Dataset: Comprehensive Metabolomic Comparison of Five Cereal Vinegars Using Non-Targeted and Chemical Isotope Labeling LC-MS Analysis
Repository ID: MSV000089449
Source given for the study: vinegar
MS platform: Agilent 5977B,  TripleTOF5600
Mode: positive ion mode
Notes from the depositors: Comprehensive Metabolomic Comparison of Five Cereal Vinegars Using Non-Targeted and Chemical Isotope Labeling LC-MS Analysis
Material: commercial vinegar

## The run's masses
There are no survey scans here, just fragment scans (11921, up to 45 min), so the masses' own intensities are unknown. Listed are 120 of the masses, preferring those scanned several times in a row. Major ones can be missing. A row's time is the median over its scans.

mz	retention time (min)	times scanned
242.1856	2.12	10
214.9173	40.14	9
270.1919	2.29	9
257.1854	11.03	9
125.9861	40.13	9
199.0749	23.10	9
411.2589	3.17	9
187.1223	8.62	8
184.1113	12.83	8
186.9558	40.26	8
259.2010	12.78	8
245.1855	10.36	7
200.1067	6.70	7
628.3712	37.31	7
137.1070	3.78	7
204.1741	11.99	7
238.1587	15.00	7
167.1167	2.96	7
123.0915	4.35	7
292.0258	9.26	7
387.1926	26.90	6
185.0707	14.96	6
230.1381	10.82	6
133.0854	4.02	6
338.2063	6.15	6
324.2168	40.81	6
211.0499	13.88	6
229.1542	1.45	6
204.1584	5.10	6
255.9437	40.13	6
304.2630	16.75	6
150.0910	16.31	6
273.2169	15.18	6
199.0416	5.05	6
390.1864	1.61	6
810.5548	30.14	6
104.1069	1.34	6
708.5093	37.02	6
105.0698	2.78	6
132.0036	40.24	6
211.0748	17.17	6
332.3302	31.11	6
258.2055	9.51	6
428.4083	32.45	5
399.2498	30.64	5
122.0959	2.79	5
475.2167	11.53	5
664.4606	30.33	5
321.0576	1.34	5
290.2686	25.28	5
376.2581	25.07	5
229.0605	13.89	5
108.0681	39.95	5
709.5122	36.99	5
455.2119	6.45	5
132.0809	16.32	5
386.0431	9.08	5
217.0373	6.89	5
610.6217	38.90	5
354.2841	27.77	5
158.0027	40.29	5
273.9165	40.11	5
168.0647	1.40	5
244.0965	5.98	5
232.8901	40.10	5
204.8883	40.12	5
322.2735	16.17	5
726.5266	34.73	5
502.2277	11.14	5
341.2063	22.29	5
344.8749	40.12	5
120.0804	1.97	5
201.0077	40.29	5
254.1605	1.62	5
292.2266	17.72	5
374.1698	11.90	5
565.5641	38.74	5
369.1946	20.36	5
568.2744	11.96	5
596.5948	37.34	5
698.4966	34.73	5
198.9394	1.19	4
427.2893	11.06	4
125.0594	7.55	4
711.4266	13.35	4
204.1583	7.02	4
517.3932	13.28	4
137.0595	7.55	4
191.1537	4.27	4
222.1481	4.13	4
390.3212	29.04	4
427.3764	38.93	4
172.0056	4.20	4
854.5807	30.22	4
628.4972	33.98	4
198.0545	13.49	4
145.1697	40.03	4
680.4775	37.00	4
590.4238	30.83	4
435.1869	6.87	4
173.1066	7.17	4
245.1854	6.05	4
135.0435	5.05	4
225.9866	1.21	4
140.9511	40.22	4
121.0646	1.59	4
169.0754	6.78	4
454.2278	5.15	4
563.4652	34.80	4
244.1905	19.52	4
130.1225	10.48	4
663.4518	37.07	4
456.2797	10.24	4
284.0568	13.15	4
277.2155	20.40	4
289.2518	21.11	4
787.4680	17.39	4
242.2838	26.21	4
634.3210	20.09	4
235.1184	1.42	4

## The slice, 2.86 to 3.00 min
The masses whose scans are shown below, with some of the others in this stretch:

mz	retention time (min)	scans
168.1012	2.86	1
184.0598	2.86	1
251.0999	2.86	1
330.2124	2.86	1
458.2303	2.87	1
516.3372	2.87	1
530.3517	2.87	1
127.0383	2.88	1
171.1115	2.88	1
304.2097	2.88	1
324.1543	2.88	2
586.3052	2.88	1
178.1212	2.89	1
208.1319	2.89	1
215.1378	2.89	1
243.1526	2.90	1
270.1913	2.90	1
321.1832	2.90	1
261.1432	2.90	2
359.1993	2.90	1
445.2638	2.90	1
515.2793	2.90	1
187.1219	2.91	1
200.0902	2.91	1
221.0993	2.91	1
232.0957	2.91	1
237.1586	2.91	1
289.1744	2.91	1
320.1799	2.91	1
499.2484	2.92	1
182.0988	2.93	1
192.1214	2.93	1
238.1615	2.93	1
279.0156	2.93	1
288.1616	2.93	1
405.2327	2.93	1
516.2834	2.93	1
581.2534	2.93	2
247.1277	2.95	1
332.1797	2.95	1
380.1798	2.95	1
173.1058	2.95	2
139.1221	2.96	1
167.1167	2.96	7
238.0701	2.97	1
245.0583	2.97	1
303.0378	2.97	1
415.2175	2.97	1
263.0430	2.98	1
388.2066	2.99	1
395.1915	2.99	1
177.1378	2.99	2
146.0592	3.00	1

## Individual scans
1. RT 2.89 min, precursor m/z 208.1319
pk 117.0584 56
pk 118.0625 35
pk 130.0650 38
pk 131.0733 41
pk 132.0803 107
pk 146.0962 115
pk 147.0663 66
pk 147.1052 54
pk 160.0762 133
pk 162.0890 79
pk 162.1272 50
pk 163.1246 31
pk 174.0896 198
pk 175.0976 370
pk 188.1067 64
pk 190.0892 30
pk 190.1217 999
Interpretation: Ion formula C12H18NO2+; adduct and structure open. (p = 1.00).
Fragment ions: 190.1217 = C12H16NO+ | 162.1272 = C11H16N+ | 160.0762 = C10H10NO+ | 146.0962 = C10H12N+ | 132.0803 = C9H10N+

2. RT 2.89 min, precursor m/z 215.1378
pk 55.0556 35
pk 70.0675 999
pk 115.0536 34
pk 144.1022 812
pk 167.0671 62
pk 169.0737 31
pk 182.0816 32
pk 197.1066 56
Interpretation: Likely formula C10H18N2O3 ([M+H]+, ion C10H19N2O3+). Much of the strong signal is not assigned to this ion.

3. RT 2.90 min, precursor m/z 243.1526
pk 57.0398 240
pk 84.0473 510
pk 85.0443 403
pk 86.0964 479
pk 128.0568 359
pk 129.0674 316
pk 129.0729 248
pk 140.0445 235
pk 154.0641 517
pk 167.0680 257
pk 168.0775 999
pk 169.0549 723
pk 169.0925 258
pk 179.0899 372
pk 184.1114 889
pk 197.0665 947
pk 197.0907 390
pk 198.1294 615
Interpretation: Low-mass fragments fit 86.0964 C5H12N+. Possible markers: 86.0964 (leucine or isoleucine immonium).

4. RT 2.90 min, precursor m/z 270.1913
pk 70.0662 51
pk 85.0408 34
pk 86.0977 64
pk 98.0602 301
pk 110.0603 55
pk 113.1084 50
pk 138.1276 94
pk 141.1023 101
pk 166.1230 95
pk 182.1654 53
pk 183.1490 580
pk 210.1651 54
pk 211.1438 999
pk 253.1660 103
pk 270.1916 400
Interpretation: Likely formula C12H23N5O2 ([M+H]+, ion C12H24N5O2+). (p = 0.98). Class: Carboxylic acids and derivatives.
Structure candidates for C12H23N5O2 [M+H]+, most likely first: 0.44 cyclo(L-Leu-Arg), CC(C)CC1NC(=O)C(CCCNC(=N)N)NC1=O | 0.07 CCC(C)C1NC(=O)C(CCCNC(=N)N)NC1=O (in silico) | 0.49 not listed
Fragment ions: 270.1916 = precursor | 253.1660 = C12H21N4O2+ | 211.1438 = C11H19N2O2+ | 183.1490 = C10H19N2O+ | 182.1654 = C10H20N3+ | 166.1230 = C10H16NO+ | 141.1023 = C7H13N2O+ | 138.1276 = C9H16N+ | 113.1084 = C6H13N2+ | 110.0603 = C6H8NO+ | 98.0602 = C5H8NO+ | 70.0662 = C4H8N+

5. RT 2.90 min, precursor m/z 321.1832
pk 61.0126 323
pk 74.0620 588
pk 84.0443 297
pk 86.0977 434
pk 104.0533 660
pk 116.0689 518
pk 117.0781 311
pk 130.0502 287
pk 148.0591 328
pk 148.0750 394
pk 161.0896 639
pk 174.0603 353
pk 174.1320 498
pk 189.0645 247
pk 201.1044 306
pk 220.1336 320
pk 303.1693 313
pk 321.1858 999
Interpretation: Ion formula probably C13H26N3O6+. What was isolated is the M+1 isotope of that ion.

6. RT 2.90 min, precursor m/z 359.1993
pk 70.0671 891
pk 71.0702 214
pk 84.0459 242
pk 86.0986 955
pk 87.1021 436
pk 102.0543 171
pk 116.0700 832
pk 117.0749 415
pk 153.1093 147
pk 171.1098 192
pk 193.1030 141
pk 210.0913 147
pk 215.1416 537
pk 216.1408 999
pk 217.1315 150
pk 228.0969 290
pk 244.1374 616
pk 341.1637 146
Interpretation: Ion formula C16H28N3O6+; adduct and structure open. What was isolated is the M+1 isotope of that ion.

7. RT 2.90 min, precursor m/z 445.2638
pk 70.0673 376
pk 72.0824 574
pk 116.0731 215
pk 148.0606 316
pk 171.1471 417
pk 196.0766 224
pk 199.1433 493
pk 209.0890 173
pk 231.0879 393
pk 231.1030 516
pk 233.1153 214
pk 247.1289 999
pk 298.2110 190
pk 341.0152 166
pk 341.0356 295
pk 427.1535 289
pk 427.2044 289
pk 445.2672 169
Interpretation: Ion formula probably C20H37N4O7+. (p = 0.57).
Structure candidates for C20H36N4O7 [M+H]+, most likely first: 0.11 CCC(C)C(NC(=O)C(NC(=O)C(N)C(C)C)C(C)C)C(=O)NC(CC(=O)O)C(=O)O | 0.08 CC(C)C(N)C(=O)NC(C(=O)NC(C(=O)NC(CCC(=O)O)C(=O)O)C(C)C)C(C)C (in silico) | 0.81 not listed
Fragment ions: 445.2672 = precursor | 298.2110 = C15H28N3O3+ | 247.1289 = C10H19N2O5+ | 233.1153 = C12H15N3O2+• | 231.1030 = C14H15O3+ | 209.0890 = C5H13N4O5+ | 199.1433 = C10H19N2O2+ | 196.0766 = C13H10NO+ | 148.0606 = C5H10NO4+

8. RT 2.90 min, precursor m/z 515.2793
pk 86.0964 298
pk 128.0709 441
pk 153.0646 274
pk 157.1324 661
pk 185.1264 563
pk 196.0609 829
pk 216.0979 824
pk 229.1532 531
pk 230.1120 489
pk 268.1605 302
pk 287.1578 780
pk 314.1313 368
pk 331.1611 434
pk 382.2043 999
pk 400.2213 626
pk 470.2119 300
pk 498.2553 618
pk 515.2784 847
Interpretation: Mass differences fit NH3 to 498.2553. Low-mass fragments fit 86.0964 C5H12N+. Possible markers: 86.0964 (leucine or isoleucine immonium).

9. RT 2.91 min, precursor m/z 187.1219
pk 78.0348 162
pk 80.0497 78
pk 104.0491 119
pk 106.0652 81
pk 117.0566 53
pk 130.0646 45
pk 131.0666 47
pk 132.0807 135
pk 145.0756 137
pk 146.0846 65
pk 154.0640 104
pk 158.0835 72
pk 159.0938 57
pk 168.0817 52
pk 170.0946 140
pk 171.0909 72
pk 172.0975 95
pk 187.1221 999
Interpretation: Likely formula C12H14N2 ([M+H]+, ion C12H15N2+). (p = 0.83).
Fragment ions: 187.1221 = precursor | 171.0909 = C11H11N2+ | 158.0835 = C10H10N2+• | 146.0846 = C9H10N2+• | 145.0756 = C9H9N2+ | 132.0807 = C9H10N+ | 130.0646 = C9H8N+ | 117.0566 = C8H7N+• | 106.0652 = C7H8N+ | 104.0491 = C7H6N+ | 80.0497 = C5H6N+ | 78.0348 = C5H4N+

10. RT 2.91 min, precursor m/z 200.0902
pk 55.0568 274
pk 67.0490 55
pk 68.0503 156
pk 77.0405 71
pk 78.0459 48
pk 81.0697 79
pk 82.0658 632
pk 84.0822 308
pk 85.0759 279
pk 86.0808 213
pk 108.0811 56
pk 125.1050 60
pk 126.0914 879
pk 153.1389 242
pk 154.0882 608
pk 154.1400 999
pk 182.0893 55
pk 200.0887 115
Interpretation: Mass differences fit C2H2O3 to 126.0914. Low-mass fragments fit 108.0811 C7H10N+, 81.0697 C6H9+.

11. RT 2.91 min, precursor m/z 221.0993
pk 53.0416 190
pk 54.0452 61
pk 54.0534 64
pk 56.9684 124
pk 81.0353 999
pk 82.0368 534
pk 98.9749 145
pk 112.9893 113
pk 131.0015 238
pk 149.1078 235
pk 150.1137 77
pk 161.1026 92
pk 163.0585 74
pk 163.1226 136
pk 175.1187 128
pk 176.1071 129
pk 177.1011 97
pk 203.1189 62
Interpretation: Ion formula probably C12H14NO3+. What was isolated is the M+1 isotope of that ion.

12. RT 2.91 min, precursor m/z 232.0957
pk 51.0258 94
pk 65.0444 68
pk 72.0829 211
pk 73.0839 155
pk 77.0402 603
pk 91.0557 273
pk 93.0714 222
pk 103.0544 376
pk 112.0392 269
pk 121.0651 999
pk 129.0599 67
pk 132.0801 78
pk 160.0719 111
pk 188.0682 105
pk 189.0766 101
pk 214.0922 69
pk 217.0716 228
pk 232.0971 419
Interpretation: Ion formula probably C13H14NO3+. This spectrum alone may not be enough to confirm it.

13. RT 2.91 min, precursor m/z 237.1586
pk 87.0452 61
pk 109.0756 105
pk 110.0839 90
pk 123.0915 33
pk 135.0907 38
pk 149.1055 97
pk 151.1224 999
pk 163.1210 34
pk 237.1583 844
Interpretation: Ion formula probably C13H21N2O2+. (p = 0.69).
Fragment ions: 237.1583 = precursor | 151.1224 = C9H15N2+ | 109.0756 = C6H9N2+ | 87.0452 = C4H7O2+

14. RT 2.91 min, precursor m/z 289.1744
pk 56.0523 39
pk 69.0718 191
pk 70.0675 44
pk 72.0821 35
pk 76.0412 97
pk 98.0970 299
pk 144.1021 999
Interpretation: Low-mass fragments fit 98.0970 C6H12N+. Tentative formulas, best first: C13H25N2O5+, score 0.27.

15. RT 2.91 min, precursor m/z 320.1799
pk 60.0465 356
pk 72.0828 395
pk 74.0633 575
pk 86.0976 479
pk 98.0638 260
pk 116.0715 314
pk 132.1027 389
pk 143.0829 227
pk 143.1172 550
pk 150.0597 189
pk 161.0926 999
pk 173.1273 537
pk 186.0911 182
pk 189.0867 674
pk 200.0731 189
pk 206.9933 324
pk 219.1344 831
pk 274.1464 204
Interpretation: Likely formula C13H25N3O6 ([M+H]+, ion C13H26N3O6+). (p = 0.96). Class: Polypeptides.
Fragment ions: 219.1344 = C9H19N2O4+ | 189.0867 = C7H13N2O4+ | 186.0911 = C12H12NO+ | 161.0926 = C6H13N2O3+ | 143.1172 = C7H15N2O+ | 132.1027 = C6H14NO2+ | 116.0715 = C5H10NO2+ | 86.0976 = C5H12N+

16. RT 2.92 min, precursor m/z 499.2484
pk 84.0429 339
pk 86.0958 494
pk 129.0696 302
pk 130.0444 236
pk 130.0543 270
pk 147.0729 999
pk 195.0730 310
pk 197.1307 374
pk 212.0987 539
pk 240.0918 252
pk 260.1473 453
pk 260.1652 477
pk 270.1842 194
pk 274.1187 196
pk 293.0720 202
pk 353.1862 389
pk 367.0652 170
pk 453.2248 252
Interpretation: Low-mass fragments fit 129.0696 C10H9+, 86.0958 C5H12N+. Possible markers: 86.0958 (leucine or isoleucine immonium).

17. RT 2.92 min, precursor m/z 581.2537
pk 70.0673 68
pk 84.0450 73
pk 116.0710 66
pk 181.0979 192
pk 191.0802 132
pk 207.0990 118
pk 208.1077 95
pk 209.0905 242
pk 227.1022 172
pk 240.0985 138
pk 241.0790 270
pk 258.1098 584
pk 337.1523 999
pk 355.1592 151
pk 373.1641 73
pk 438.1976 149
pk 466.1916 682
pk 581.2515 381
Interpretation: Likely formula C25H36N6O10 ([M+H]+, ion C25H37N6O10+). (p = 0.79).
Fragment ions: 581.2515 = precursor | 466.1916 = C20H28N5O8+ | 438.1976 = C19H28N5O7+ | 241.0790 = C5H13N4O7+ | 240.0985 = C10H14N3O4+ | 227.1022 = C10H15N2O4+ | 208.1077 = C10H14N3O2+ | 181.0979 = C9H13N2O2+ | 116.0710 = C5H10NO2+ | 84.0450 = C4H6NO+

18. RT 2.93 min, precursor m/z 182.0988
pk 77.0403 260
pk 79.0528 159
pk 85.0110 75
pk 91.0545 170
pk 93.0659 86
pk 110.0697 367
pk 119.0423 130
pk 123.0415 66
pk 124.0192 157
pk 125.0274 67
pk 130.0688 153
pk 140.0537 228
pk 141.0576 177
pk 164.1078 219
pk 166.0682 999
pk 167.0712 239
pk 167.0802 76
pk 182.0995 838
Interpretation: Likely formula C10H15NS ([M+H]+, ion C10H16NS+).

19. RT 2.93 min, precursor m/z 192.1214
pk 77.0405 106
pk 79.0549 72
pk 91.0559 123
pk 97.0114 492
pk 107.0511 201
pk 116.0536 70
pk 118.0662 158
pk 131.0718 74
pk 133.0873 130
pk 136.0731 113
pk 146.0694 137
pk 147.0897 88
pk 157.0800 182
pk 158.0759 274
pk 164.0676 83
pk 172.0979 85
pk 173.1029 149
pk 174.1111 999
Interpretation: Mass differences fit H2O to 174.1111.

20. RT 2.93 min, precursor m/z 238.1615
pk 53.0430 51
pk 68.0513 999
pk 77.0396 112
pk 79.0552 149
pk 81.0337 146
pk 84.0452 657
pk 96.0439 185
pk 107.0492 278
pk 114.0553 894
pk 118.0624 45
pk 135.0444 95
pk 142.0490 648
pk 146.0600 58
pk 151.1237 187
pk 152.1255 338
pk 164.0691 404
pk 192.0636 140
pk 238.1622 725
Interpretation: Low-mass fragments fit 79.0552 C6H7+, 77.0396 C6H5+.

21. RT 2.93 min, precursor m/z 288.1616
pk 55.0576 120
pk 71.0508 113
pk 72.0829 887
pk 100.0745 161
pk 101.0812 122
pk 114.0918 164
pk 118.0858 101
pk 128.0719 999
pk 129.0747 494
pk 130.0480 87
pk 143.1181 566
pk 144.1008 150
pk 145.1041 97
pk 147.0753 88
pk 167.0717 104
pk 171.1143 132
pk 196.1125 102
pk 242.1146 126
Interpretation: Low-mass fragments fit 118.0858 C5H12NO2+, 101.0812 C3H9N4+.

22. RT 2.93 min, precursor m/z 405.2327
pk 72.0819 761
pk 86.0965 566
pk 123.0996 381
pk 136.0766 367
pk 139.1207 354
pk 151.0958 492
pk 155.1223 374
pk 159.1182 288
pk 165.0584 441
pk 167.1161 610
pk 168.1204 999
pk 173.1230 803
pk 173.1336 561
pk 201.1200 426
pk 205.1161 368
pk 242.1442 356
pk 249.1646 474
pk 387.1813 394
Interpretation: Low-mass fragments fit 173.1336 C13H17+, 136.0766 C8H10NO+, 86.0965 C5H12N+, 72.0819 C4H10N+. Possible markers: 136.0766 (tyrosine immonium), 86.0965 (leucine or isoleucine immonium).

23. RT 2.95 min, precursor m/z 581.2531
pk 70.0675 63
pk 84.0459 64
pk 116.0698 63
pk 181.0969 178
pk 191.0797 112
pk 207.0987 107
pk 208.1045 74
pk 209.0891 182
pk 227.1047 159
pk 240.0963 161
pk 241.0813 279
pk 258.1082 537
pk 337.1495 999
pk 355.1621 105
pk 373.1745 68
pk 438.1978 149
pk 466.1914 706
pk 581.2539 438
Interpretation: Likely formula C25H36N6O10 ([M+H]+, ion C25H37N6O10+). (p = 0.79).
Fragment ions: 581.2539 = precursor | 466.1914 = C20H28N5O8+ | 438.1978 = C19H28N5O7+ | 258.1082 = C10H16N3O5+ | 241.0813 = C10H13N2O5+ | 227.1047 = C11H11N6+ | 209.0891 = C5H13N4O5+ | 208.1045 = C5H14N5O4+ | 181.0969 = C9H13N2O2+ | 116.0698 = C5H10NO2+

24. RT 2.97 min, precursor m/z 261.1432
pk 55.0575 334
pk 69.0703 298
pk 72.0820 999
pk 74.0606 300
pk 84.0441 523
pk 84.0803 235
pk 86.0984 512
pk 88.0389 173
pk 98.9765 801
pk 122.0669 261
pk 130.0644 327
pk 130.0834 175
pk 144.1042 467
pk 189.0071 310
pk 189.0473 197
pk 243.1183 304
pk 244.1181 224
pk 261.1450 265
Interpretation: Ion formula probably C11H21N2O5+.

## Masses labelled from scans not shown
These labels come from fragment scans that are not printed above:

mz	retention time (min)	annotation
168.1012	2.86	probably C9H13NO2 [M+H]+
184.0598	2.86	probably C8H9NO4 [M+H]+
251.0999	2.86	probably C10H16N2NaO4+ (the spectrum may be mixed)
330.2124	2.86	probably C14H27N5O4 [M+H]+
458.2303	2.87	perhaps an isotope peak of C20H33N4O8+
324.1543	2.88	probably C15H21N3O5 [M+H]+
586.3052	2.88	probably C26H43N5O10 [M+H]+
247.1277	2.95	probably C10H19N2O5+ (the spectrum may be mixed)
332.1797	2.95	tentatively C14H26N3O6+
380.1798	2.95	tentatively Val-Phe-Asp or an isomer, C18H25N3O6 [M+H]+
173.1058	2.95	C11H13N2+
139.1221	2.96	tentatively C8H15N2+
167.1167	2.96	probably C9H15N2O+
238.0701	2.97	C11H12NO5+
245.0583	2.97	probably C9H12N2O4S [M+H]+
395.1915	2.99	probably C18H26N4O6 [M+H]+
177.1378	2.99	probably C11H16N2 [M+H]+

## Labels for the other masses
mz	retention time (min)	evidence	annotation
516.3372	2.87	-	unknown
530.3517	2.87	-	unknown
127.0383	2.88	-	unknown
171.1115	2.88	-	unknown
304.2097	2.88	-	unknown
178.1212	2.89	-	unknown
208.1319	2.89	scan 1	C12H18NO2+
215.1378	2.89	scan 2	probably C10H18N2O3 [M+H]+ (the spectrum may be mixed)
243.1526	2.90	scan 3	unknown
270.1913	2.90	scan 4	probably C12H23N5O2 [M+H]+
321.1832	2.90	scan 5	perhaps an isotope peak of C13H26N3O6+
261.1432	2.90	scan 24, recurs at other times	tentatively C11H21N2O5+ (perhaps background, or a peak's tail)
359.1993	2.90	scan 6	perhaps an isotope peak of C16H28N3O6+
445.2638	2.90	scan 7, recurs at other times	tentatively C20H37N4O7+ (perhaps background, or a peak's tail)
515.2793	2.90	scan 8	unknown
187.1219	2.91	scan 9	probably C12H14N2 [M+H]+
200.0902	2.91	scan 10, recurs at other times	unknown (perhaps background, or a peak's tail)
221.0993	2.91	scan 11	perhaps an isotope peak of C12H14NO3+
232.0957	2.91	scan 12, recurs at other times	tentatively C13H14NO3+ (perhaps background, or a peak's tail)
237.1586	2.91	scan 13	tentatively C13H21N2O2+
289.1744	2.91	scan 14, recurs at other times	unknown (perhaps background, or a peak's tail)
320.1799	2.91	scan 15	probably C13H25N3O6 [M+H]+
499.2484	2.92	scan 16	unknown
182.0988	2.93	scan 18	probably C10H15NS [M+H]+
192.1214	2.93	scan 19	unknown
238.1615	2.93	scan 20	unknown
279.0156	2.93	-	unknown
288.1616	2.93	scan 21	unknown
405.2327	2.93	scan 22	unknown
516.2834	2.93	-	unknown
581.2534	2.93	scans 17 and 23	probably C25H36N6O10 [M+H]+
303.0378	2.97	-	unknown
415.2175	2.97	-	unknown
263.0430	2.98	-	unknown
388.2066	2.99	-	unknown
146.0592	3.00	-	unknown